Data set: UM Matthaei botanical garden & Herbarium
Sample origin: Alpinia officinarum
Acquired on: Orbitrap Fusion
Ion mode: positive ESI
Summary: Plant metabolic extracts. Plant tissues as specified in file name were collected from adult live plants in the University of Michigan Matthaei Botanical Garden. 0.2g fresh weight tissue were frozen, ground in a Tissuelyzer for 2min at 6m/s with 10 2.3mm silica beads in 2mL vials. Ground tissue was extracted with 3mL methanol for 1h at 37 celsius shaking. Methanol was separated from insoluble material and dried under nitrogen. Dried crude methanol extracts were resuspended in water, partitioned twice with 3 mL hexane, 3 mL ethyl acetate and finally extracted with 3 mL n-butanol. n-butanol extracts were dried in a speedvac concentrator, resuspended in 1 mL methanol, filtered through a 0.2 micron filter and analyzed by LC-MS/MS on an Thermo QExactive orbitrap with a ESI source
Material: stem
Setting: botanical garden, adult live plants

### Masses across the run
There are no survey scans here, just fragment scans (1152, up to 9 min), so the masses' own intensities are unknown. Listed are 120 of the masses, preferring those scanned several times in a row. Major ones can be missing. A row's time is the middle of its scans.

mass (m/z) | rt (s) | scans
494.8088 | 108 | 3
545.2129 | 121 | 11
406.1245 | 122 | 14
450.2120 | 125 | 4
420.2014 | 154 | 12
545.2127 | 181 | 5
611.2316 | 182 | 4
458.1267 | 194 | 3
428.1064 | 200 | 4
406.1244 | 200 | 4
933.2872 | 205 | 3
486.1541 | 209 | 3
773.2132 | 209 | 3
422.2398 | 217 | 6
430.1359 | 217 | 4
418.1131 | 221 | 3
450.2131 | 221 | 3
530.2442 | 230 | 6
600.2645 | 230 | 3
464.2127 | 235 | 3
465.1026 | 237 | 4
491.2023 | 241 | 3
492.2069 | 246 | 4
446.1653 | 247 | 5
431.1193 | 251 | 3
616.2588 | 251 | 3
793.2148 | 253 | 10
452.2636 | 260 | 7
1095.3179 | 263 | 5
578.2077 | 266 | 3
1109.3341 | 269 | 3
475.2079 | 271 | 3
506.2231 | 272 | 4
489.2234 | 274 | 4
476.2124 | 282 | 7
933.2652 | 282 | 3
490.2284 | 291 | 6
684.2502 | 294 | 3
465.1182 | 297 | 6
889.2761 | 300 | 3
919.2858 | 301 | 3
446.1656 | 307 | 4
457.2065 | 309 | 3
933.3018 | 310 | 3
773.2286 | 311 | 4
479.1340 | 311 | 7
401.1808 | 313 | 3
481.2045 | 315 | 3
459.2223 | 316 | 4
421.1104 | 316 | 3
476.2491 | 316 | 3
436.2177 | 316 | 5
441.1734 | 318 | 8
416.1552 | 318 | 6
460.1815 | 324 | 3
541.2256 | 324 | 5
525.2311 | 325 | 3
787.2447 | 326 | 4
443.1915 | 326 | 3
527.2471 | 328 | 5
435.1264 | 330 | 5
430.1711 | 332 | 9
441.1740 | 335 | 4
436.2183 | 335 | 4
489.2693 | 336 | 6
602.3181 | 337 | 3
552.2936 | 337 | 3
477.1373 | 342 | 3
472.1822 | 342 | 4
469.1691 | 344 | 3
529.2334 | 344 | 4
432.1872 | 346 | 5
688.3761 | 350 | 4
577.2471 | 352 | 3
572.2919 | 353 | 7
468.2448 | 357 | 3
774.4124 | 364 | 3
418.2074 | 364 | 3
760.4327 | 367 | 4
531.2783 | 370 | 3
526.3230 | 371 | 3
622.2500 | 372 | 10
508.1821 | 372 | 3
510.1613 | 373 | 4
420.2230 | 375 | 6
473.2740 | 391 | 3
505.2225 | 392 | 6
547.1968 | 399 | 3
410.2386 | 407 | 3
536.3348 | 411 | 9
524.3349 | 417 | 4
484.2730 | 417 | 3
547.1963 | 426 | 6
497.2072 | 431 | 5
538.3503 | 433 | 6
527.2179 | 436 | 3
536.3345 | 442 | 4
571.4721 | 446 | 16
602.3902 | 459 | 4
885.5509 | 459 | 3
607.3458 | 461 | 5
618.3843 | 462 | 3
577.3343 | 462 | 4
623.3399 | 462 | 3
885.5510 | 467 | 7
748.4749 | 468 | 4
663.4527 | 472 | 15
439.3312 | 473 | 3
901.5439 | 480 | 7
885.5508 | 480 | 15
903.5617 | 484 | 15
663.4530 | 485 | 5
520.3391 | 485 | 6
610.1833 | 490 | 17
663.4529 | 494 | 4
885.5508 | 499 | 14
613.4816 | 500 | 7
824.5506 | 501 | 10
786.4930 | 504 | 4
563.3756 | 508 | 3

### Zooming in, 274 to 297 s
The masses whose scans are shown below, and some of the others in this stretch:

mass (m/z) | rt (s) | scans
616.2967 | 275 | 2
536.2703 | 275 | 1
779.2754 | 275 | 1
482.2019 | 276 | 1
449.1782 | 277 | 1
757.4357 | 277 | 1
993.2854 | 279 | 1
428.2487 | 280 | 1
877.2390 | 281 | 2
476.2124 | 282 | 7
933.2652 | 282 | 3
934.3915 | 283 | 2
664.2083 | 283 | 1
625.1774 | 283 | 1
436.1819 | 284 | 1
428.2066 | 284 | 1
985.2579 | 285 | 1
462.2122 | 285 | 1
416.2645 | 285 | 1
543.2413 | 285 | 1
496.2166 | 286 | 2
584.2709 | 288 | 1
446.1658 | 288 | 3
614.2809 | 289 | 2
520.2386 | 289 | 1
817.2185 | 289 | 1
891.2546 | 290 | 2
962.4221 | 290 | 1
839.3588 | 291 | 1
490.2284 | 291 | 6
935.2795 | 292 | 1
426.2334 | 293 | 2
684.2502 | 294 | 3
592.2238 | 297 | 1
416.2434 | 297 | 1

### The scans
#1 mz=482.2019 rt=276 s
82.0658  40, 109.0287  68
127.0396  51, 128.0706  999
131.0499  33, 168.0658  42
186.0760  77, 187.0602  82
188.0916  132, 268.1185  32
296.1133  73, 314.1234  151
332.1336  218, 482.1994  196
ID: Ion formula probably C23H32NO10+. A better scan would help confirm this.
Peak formulas, by exact mass:
82.0658: C5H8N+
109.0287: C6H5O2+
127.0396: C6H7O3+
128.0706: C6H10NO2+
168.0658: C8H10NO3+
186.0760: C8H12NO4+
187.0602: C8H11O5+
188.0916: C8H14NO4+
296.1133: C14H18NO6+
314.1234: C14H20NO7+
332.1336: C14H22NO8+
482.1994: C23H32NO10+ precursor

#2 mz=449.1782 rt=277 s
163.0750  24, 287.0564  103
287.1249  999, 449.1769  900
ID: Ion C21H30NaO9+, likely [M+Na]+ of C21H30O9; structure open.
Peak formulas, by exact mass:
287.1249: C15H20NaO4+
449.1769: C21H30NaO9+ precursor

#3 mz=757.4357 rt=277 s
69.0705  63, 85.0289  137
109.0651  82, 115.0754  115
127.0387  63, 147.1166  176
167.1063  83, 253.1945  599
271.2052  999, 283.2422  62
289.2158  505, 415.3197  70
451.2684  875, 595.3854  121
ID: Ion C39H65O14+, likely [M+H]+ of C39H64O14; structure open. Likely class: Steroids and steroid derivatives.
Peak formulas, by exact mass:
69.0705: C5H9+
85.0289: C4H5O2+
109.0651: C7H9O+
115.0754: C6H11O2+
127.0387: C6H7O3+
147.1166: C11H15+
167.1063: C10H15O2+
253.1945: C19H25+
271.2052: C19H27O+
283.2422: C21H31+
289.2158: C19H29O2+
415.3197: C27H43O3+
451.2684: C25H39O7+
595.3854: C33H55O9+

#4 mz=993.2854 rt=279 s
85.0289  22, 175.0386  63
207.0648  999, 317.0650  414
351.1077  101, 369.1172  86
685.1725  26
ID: The ion is C45H53O25+. Likely class: Flavonoids.
Peak formulas, by exact mass:
175.0386: C10H7O3+
207.0648: C11H11O4+
317.0650: C16H13O7+
351.1077: C17H19O8+
369.1172: C17H21O9+

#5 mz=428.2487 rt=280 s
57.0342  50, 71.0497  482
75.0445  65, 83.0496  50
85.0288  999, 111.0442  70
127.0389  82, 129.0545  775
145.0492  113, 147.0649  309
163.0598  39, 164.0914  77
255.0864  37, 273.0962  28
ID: Ion C18H38NO10+, likely [M+NH4]+ of C18H34O10; structure open. Likely class: Fatty Acyls.
Peak formulas, by exact mass:
57.0342: C3H5O+
71.0497: C4H7O+
75.0445: C3H7O2+
83.0496: C5H7O+
85.0288: C4H5O2+
111.0442: C6H7O2+
127.0389: C6H7O3+
129.0545: C6H9O3+
145.0492: C6H9O4+
147.0649: C6H11O4+
164.0914: C6H14NO4+
Structure candidates for C18H34O10 [M+NH4]+, most likely first:
CCCCCCOC1OC(COC2OC(C)C(O)C(O)C2O)C(O)C(O)C1O (in silico), p=0.06
CCCCCCOC1OC(CO)C(O)C(O)C1OC1OC(C)C(O)C(O)C1O, p=0.04
other, p=0.90

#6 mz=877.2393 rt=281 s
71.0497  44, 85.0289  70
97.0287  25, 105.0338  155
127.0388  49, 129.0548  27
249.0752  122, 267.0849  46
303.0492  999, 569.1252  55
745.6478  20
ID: Ion C40H45O22+, likely [M+H]+ of C40H44O22; structure open. Likely class: Flavonoids.
Peak formulas, by exact mass:
71.0497: C4H7O+
85.0289: C4H5O2+
105.0338: C7H5O+
127.0388: C6H7O3+
249.0752: C13H13O5+
303.0492: C15H11O7+
Structure candidates for C40H44O22 [M+H]+, most likely first:
CC1OC(OCC2OC(Oc3c(-c4ccc(O)c(O)c4)oc4cc(OC5OC(COC(=O)c6ccccc6)C(O)C(O)C5O)cc(O)c4c3=O)C(O)C(O)C2O)C(O)C(O)C1O, p=0.13
other, p=0.87

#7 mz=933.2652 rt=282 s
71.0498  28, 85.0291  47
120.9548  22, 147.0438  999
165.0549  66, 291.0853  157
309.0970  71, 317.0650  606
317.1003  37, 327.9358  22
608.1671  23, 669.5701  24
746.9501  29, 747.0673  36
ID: The ion is C43H49O23+. Likely class: Flavonoids.
Peak formulas, by exact mass:
85.0291: C4H5O2+
147.0438: C9H7O2+
165.0549: C9H9O3+
291.0853: C15H15O6+
309.0970: C15H17O7+
317.0650: C16H13O7+

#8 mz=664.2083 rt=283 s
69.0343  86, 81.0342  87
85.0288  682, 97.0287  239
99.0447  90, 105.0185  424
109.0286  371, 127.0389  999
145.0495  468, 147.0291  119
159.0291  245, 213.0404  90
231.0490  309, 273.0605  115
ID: Ion C27H38NO18+, likely [M+NH4]+ of C27H34O18; structure open.
Peak formulas, by exact mass:
69.0343: C4H5O+
81.0342: C5H5O+
85.0288: C4H5O2+
97.0287: C5H5O2+
99.0447: C5H7O2+
105.0185: C3H5O4+
109.0286: C6H5O2+
127.0389: C6H7O3+
145.0495: C6H9O4+
147.0291: C5H7O5+
159.0291: C6H7O5+
213.0404: C9H9O6+
231.0490: C9H11O7+
273.0605: C11H13O8+

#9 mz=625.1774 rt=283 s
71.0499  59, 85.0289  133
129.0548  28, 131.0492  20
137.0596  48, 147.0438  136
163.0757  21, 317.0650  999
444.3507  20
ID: The ion is C28H33O16+. Likely class: Flavonoids.
Peak formulas, by exact mass:
71.0499: C4H7O+
85.0289: C4H5O2+
137.0596: C8H9O2+
147.0438: C9H7O2+
317.0650: C16H13O7+

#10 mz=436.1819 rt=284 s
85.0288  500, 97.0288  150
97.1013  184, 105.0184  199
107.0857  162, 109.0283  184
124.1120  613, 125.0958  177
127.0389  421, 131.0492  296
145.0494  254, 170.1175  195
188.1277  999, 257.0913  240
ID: Ion formula probably C18H30NO11+. A better scan would help confirm this.
Peak formulas, by exact mass:
85.0288: C4H5O2+
97.0288: C5H5O2+
97.1013: C7H13+
105.0184: C3H5O4+
107.0857: C8H11+
109.0283: C6H5O2+
125.0958: C8H13O+
127.0389: C6H7O3+
131.0492: C9H7O+
145.0494: C6H9O4+
170.1175: C9H16NO2+
188.1277: C9H18NO3+

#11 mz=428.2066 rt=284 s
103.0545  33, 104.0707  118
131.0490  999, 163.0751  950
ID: Ion formula probably C24H30NO6+.
Peak formulas, by exact mass:
104.0707: C4H10NO2+
131.0490: C9H7O+
163.0751: C10H11O2+

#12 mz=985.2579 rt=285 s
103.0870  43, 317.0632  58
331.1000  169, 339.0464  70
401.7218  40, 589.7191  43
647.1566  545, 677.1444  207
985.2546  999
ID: Ion C44H50NaO24+, likely [M+Na]+ of C44H50O24; structure open. Likely class: Flavonoids.
Peak formulas, by exact mass:
317.0632: C14H14NaO7+
331.1000: C12H20NaO9+
339.0464: C16H12NaO7+
647.1566: C28H32NaO16+
985.2546: C44H50NaO24+ precursor
Structure candidates for C44H50O24 [M+Na]+, most likely first:
COc1cc(C=CC(=O)OCC2OC(Oc3cc(O)c4c(=O)c(OC5OC(COC6OC(C)C(O)C(O)C6O)C(O)C(O)C5O)c(-c5ccc(O)c(OC)c5)oc4c3)C(O)C(O)C2O)ccc1O (in silico), p=0.21
other, p=0.79

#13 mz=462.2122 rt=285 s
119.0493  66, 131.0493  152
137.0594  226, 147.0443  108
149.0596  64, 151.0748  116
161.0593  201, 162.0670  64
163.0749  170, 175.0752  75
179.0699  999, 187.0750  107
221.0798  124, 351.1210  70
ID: Ion formula probably C24H32NO8+. This ion alone may not settle the call.
Peak formulas, by exact mass:
119.0493: C8H7O+
131.0493: C9H7O+
137.0594: C8H9O2+
147.0443: C9H7O2+
149.0596: C9H9O2+
151.0748: C9H11O2+
161.0593: C10H9O2+
163.0749: C10H11O2+
175.0752: C11H11O2+
179.0699: C10H11O3+
187.0750: C12H11O2+

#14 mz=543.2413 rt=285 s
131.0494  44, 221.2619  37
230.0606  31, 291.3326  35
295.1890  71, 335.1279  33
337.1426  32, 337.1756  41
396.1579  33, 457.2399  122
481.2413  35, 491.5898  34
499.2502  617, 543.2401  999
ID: Ion formula probably C24H40NaO12+.
Peak formulas, by exact mass:
131.0494: C9H7O+
295.1890: C15H28NaO4+
457.2399: C21H38NaO9+
481.2413: C23H38NaO9+
499.2502: C23H40NaO10+
543.2401: C24H40NaO12+ precursor

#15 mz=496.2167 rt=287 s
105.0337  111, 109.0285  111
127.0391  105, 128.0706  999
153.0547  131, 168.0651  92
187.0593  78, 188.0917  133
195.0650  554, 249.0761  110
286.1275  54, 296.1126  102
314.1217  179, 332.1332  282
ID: Ion C24H34NO10+, likely [M+H]+ of C24H33NO10; structure open.
Peak formulas, by exact mass:
105.0337: C7H5O+
109.0285: C6H5O2+
127.0391: C6H7O3+
128.0706: C6H10NO2+
153.0547: C8H9O3+
168.0651: C8H10NO3+
187.0593: C8H11O5+
188.0917: C8H14NO4+
195.0650: C10H11O4+
249.0761: C13H13O5+
286.1275: C13H20NO6+
296.1126: C14H18NO6+
332.1332: C14H22NO8+

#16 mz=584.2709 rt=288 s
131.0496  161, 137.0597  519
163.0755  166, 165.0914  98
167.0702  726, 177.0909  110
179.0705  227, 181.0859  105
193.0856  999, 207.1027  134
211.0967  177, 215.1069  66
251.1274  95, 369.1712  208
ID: Ion C28H42NO12+, likely [M+NH4]+ of C28H38O12; structure open.
Peak formulas, by exact mass:
131.0496: C9H7O+
137.0597: C8H9O2+
163.0755: C10H11O2+
165.0914: C10H13O2+
167.0702: C9H11O3+
177.0909: C11H13O2+
179.0705: C10H11O3+
181.0859: C10H13O3+
193.0856: C11H13O3+
211.0967: C11H15O4+
215.1069: C14H15O2+
251.1274: C14H19O4+

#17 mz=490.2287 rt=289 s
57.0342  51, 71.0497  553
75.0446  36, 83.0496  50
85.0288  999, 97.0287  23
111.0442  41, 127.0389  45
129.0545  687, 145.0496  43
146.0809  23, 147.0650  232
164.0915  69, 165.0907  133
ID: [M+NH4]+ of C22H32O11; a weak lead is Eugenol rutinoside, C=CCc1ccc(OC2OC(COC3OC(C)C(O)C(O)C3O)C(O)C(O)C2O)c(OC)c1 or something close to it.
Peak formulas, by exact mass:
57.0342: C3H5O+
71.0497: C4H7O+
83.0496: C5H7O+
85.0288: C4H5O2+
111.0442: C6H7O2+
127.0389: C6H7O3+
129.0545: C6H9O3+
145.0496: C6H9O4+
147.0650: C6H11O4+
164.0915: C6H14NO4+
165.0907: C10H13O2+
Structure candidates for C22H32O11 [M+NH4]+, most likely first:
Eugenol rutinoside, C=CCc1ccc(OC2OC(COC3OC(C)C(O)C(O)C3O)C(O)C(O)C2O)c(OC)c1, p=0.35
other, p=0.65

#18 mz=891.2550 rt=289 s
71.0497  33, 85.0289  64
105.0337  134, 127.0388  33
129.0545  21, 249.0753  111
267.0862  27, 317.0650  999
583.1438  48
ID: Ion C41H47O22+, likely [M+H]+ of C41H46O22; structure open. Likely class: Flavonoids.
Peak formulas, by exact mass:
85.0289: C4H5O2+
105.0337: C7H5O+
249.0753: C13H13O5+
317.0650: C16H13O7+
583.1438: C29H27O13+
Structure candidates for C41H46O22 [M+H]+, most likely first:
COc1cc(-c2oc3cc(OC4OC(COC(=O)c5ccccc5)C(O)C(O)C4O)cc(O)c3c(=O)c2OC2OC(COC3OC(C)C(O)C(O)C3O)C(O)C(O)C2O)ccc1O (in silico), p=0.11
other, p=0.89

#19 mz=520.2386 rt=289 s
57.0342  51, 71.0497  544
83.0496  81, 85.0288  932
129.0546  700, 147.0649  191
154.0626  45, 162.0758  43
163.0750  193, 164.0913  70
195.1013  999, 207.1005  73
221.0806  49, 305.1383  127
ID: [M+NH4]+ of C23H34O12; a weak lead is C=CCc1cc(OC)c(OC2OC(COC3OC(C)C(O)C(O)C3O)C(O)C(O)C2O)c(OC)c1 or something close to it. Likely class: Organooxygen compounds.
Peak formulas, by exact mass:
57.0342: C3H5O+
71.0497: C4H7O+
83.0496: C5H7O+
85.0288: C4H5O2+
129.0546: C6H9O3+
147.0649: C6H11O4+
162.0758: C6H12NO4+
163.0750: C10H11O2+
164.0913: C6H14NO4+
195.1013: C11H15O3+
221.0806: C12H13O4+
Structure candidates for C23H34O12 [M+NH4]+, most likely first:
C=CCc1cc(OC)c(OC2OC(COC3OC(C)C(O)C(O)C3O)C(O)C(O)C2O)c(OC)c1, p=0.38
other, p=0.62

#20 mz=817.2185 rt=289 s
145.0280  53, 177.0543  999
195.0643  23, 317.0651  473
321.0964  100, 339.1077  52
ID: [M+H]+ of C38H40O20; a weak lead is COc1cc(C=CC(=O)OCC2OC(OC3C(Oc4c(-c5ccc(O)c(OC)c5)oc5cc(O)cc(O)c5c4=O)OC(CO)C(O)C3O)C(O)C(O)C2O)ccc1O or something close to it. Likely class: Flavonoids.
Peak formulas, by exact mass:
145.0280: C9H5O2+
177.0543: C10H9O3+
317.0651: C16H13O7+
321.0964: C16H17O7+
339.1077: C16H19O8+
Structure candidates for C38H40O20 [M+H]+, most likely first:
COc1cc(C=CC(=O)OCC2OC(OC3C(Oc4c(-c5ccc(O)c(OC)c5)oc5cc(O)cc(O)c5c4=O)OC(CO)C(O)C3O)C(O)C(O)C2O)ccc1O, p=0.17
COc1cc(C=CC(=O)OCC2OC(Oc3c(-c4ccc(O)c(OC)c4)oc4cc(O)cc(O)c4c3=O)C(OC3OC(CO)C(O)C(O)C3O)C(O)C2O)ccc1O (in silico), p=0.03
COc1cc(C=CC(=O)OCC2OC(Oc3c(-c4ccc(O)c(OC)c4)oc4cc(OC5OC(CO)C(O)C(O)C5O)cc(O)c4c3=O)C(O)C(O)C2O)ccc1O (in silico), p=0.03
other, p=0.77

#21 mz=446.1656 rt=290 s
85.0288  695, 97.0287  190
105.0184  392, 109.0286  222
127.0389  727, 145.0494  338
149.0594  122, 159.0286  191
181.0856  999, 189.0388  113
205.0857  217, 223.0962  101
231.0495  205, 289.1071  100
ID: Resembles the [M+NH4]+ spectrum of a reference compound (Cc1cc(OC2OC(COC(=O)CC(=O)O)C(O)C(O)C2O)c(C(C)C)cc1O, m/z 432.1864); the precursor differs by +O -H2. Likely C19H24O11, observed as [M+NH4]+. Treat the relationship as a lead only.
Peak formulas, by exact mass:
85.0288: C4H5O2+
97.0287: C5H5O2+
105.0184: C3H5O4+
109.0286: C6H5O2+
127.0389: C6H7O3+
145.0494: C6H9O4+
149.0594: C9H9O2+
159.0286: C6H7O5+
189.0388: C7H9O6+
205.0857: C12H13O3+
231.0495: C9H11O7+

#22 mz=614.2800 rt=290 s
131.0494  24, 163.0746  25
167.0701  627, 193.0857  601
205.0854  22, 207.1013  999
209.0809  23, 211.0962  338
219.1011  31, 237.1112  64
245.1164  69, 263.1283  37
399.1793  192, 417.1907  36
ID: Ion C29H44NO13+, likely [M+NH4]+ of C29H40O13; structure open.
Peak formulas, by exact mass:
167.0701: C9H11O3+
193.0857: C11H13O3+
207.1013: C12H15O3+
211.0962: C11H15O4+
237.1112: C13H17O4+
245.1164: C15H17O3+

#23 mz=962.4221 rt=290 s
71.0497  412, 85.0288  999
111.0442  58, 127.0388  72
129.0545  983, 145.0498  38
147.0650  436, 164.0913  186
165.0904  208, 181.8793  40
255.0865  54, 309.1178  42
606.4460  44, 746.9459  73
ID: Elutes with scan 17, and the two masses fit one molecule, C22H32O11, as [M+NH4]+ there and [2M+NH4]+ here. So this ion is probably C44H68NO22+.
Peak formulas, by exact mass:
71.0497: C4H7O+
85.0288: C4H5O2+
111.0442: C6H7O2+
127.0388: C6H7O3+
129.0545: C6H9O3+
147.0650: C6H11O4+
164.0913: C6H14NO4+
165.0904: C10H13O2+
255.0865: C12H15O6+
309.1178: C12H21O9+

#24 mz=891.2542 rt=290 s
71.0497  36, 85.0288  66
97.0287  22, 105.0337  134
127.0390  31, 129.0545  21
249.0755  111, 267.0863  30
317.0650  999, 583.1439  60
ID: Ion C41H47O22+, likely [M+H]+ of C41H46O22; structure open. Likely class: Flavonoids.
Peak formulas, by exact mass:
85.0288: C4H5O2+
105.0337: C7H5O+
249.0755: C13H13O5+
317.0650: C16H13O7+
583.1439: C29H27O13+
Structure candidates for C41H46O22 [M+H]+, most likely first:
COc1cc(-c2oc3cc(OC4OC(COC(=O)c5ccccc5)C(O)C(O)C4O)cc(O)c3c(=O)c2OC2OC(COC3OC(C)C(O)C(O)C3O)C(O)C(O)C2O)ccc1O (in silico), p=0.11
other, p=0.89

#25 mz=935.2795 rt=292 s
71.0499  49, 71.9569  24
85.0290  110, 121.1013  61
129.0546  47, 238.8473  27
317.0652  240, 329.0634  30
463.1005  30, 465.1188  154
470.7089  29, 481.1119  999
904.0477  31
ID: Ion formula probably C43H51O23+.
Peak formulas, by exact mass:
71.0499: C4H7O+
85.0290: C4H5O2+
121.1013: C9H13+
129.0546: C6H9O3+
317.0652: C16H13O7+
465.1188: C25H21O9+
481.1119: C25H21O10+

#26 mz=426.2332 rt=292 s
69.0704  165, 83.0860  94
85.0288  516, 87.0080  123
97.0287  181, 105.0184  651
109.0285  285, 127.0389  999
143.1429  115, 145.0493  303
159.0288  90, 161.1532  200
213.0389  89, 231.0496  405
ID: Ion C18H36NO10+, likely [M+NH4]+ of C18H32O10; structure open. Likely class: Fatty Acyls.
Peak formulas, by exact mass:
69.0704: C5H9+
83.0860: C6H11+
85.0288: C4H5O2+
87.0080: C3H3O3+
97.0287: C5H5O2+
105.0184: C3H5O4+
109.0285: C6H5O2+
127.0389: C6H7O3+
143.1429: C9H19O+
145.0493: C6H9O4+
159.0288: C6H7O5+
161.1532: C9H21O2+
213.0389: C9H9O6+
231.0496: C9H11O7+

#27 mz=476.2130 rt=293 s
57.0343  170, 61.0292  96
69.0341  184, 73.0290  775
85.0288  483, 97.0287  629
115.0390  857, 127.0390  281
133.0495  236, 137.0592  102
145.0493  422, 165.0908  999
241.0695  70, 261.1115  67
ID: The ion is C21H34NO11+. Likely class: Organooxygen compounds.
Peak formulas, by exact mass:
57.0343: C3H5O+
61.0292: C2H5O2+
69.0341: C4H5O+
73.0290: C3H5O2+
85.0288: C4H5O2+
97.0287: C5H5O2+
115.0390: C5H7O3+
127.0390: C6H7O3+
133.0495: C5H9O4+
137.0592: C8H9O2+
145.0493: C6H9O4+
165.0908: C10H13O2+
261.1115: C15H17O4+

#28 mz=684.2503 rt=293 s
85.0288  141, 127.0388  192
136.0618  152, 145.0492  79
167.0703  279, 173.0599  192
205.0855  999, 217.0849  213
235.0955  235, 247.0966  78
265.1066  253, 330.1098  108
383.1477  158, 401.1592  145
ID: Ion C31H42NO16+, likely [M+NH4]+ of C31H38O16; structure open. Likely class: Lignan glycosides.
Peak formulas, by exact mass:
85.0288: C4H5O2+
127.0388: C6H7O3+
145.0492: C6H9O4+
167.0703: C9H11O3+
173.0599: C11H9O2+
205.0855: C12H13O3+
235.0955: C13H15O4+
247.0966: C14H15O4+
265.1066: C14H17O5+
330.1098: C18H18O6+•
383.1477: C22H23O6+
401.1592: C22H25O7+
Structure candidates for C31H38O16 [M+NH4]+, most likely first:
COc1cc(C2OCC3C(c4cc(OC)c(OC5OC(COC(=O)CC(=O)O)C(O)C(O)C5O)c(OC)c4)OCC23)cc(OC)c1O (in silico), p=0.22
other, p=0.78

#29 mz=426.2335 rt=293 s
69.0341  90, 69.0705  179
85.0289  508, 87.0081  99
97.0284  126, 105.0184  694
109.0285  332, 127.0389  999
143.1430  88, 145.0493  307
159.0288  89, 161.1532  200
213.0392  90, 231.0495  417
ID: Ion C18H36NO10+, likely [M+NH4]+ of C18H32O10; structure open. Likely class: Fatty Acyls.
Peak formulas, by exact mass:
69.0341: C4H5O+
69.0705: C5H9+
85.0289: C4H5O2+
87.0081: C3H3O3+
97.0284: C5H5O2+
105.0184: C3H5O4+
109.0285: C6H5O2+
127.0389: C6H7O3+
143.1430: C9H19O+
145.0493: C6H9O4+
159.0288: C6H7O5+
161.1532: C9H21O2+
213.0392: C9H9O6+
231.0495: C9H11O7+

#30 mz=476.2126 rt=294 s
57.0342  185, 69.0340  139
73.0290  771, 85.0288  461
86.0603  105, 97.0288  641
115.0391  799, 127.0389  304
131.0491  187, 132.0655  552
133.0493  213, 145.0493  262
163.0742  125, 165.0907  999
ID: The ion is C21H34NO11+. Likely class: Organooxygen compounds.
Peak formulas, by exact mass:
57.0342: C3H5O+
69.0340: C4H5O+
73.0290: C3H5O2+
85.0288: C4H5O2+
97.0288: C5H5O2+
115.0391: C5H7O3+
127.0389: C6H7O3+
131.0491: C9H7O+
133.0493: C5H9O4+
145.0493: C6H9O4+
165.0907: C10H13O2+

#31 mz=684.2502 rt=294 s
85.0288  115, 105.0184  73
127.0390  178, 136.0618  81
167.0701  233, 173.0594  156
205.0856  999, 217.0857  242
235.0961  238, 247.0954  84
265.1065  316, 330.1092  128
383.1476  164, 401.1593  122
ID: Ion C31H42NO16+, likely [M+NH4]+ of C31H38O16; structure open. Likely class: Lignan glycosides.
Peak formulas, by exact mass:
85.0288: C4H5O2+
105.0184: C3H5O4+
127.0390: C6H7O3+
167.0701: C9H11O3+
173.0594: C11H9O2+
205.0856: C12H13O3+
217.0857: C13H13O3+
235.0961: C13H15O4+
265.1065: C14H17O5+
330.1092: C18H18O6+•
383.1476: C22H23O6+
401.1593: C22H25O7+
Structure candidates for C31H38O16 [M+NH4]+, most likely first:
COc1cc(C2OCC3C(c4cc(OC)c(OC5OC(COC(=O)CC(=O)O)C(O)C(O)C5O)c(OC)c4)OCC23)cc(OC)c1O (in silico), p=0.22
other, p=0.78

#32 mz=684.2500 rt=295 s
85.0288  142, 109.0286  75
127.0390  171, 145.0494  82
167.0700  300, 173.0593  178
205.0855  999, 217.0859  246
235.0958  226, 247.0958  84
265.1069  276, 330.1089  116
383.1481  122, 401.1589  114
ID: Ion C31H42NO16+, likely [M+NH4]+ of C31H38O16; structure open. Likely class: Lignan glycosides.
Peak formulas, by exact mass:
85.0288: C4H5O2+
109.0286: C6H5O2+
127.0390: C6H7O3+
145.0494: C6H9O4+
167.0700: C9H11O3+
173.0593: C11H9O2+
205.0855: C12H13O3+
217.0859: C13H13O3+
235.0958: C13H15O4+
247.0958: C14H15O4+
265.1069: C14H17O5+
330.1089: C18H18O6+•
383.1481: C22H23O6+
401.1589: C22H25O7+
Structure candidates for C31H38O16 [M+NH4]+, most likely first:
COc1cc(C2OCC3C(c4cc(OC)c(OC5OC(COC(=O)CC(=O)O)C(O)C(O)C5O)c(OC)c4)OCC23)cc(OC)c1O (in silico), p=0.22
other, p=0.78

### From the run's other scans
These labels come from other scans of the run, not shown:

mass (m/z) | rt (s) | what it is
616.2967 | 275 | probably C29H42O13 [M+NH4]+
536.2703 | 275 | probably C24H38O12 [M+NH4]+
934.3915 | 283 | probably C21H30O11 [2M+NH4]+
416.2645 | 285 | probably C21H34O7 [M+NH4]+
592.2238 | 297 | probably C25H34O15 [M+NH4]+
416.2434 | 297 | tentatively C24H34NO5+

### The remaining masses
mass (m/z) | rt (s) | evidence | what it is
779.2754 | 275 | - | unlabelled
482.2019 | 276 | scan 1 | tentatively C23H32NO10+
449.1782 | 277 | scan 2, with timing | probably C21H30O9 [M+Na]+, though it may just be [M+K]+ of the molecule that gives 428.2487 (C18H34O10)
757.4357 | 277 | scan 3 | probably C39H64O14 [M+H]+
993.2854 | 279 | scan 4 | C45H53O25+
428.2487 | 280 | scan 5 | probably C18H34O10 [M+NH4]+
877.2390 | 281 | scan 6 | probably C40H44O22 [M+H]+
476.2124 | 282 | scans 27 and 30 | C21H34NO11+
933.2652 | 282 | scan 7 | C43H49O23+
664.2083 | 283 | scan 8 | probably C27H34O18 [M+NH4]+
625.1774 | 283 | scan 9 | C28H33O16+
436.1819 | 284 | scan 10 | tentatively C18H30NO11+
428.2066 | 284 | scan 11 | tentatively C24H30NO6+
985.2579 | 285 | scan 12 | probably C44H50O24 [M+Na]+
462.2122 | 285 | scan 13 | tentatively C24H32NO8+
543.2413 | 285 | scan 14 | tentatively C24H40NaO12+
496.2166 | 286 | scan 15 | probably C24H33NO10 [M+H]+
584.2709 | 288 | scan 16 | probably C28H38O12 [M+NH4]+
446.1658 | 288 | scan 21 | probably C19H24O11 [M+NH4]+
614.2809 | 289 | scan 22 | probably C29H40O13 [M+NH4]+
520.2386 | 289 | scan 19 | tentatively C=CCc1cc(OC)c(OC2OC(COC3OC(C)C(O)C(O)C3O)C(O)C(O)C2O)c(OC)c1 or an isomer, C23H34O12 [M+NH4]+
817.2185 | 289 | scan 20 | tentatively COc1cc(C=CC(=O)OCC2OC(OC3C(Oc4c(-c5ccc(O)c(OC)c5)oc5cc(O)cc(O)c5c4=O)OC(CO)C(O)C3O)C(O)C(O)C2O)ccc1O or an isomer, C38H40O20 [M+H]+
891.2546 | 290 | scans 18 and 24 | probably C41H46O22 [M+H]+
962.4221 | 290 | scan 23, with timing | probably [2M+NH4]+ of the molecule that gives 490.2284 (tentatively Eugenol rutinoside or an isomer)
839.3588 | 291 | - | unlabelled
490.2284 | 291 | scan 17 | tentatively Eugenol rutinoside or an isomer, C22H32O11 [M+NH4]+
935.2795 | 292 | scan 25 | tentatively C43H51O23+
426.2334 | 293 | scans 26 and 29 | probably C18H32O10 [M+NH4]+
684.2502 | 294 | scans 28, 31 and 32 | probably C31H38O16 [M+NH4]+

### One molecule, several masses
- At 291 s, 2 masses probably come from one molecule, tentatively Eugenol rutinoside or an isomer (C22H32O11): 490.2284 [M+NH4]+ and 962.4221 [2M+NH4]+.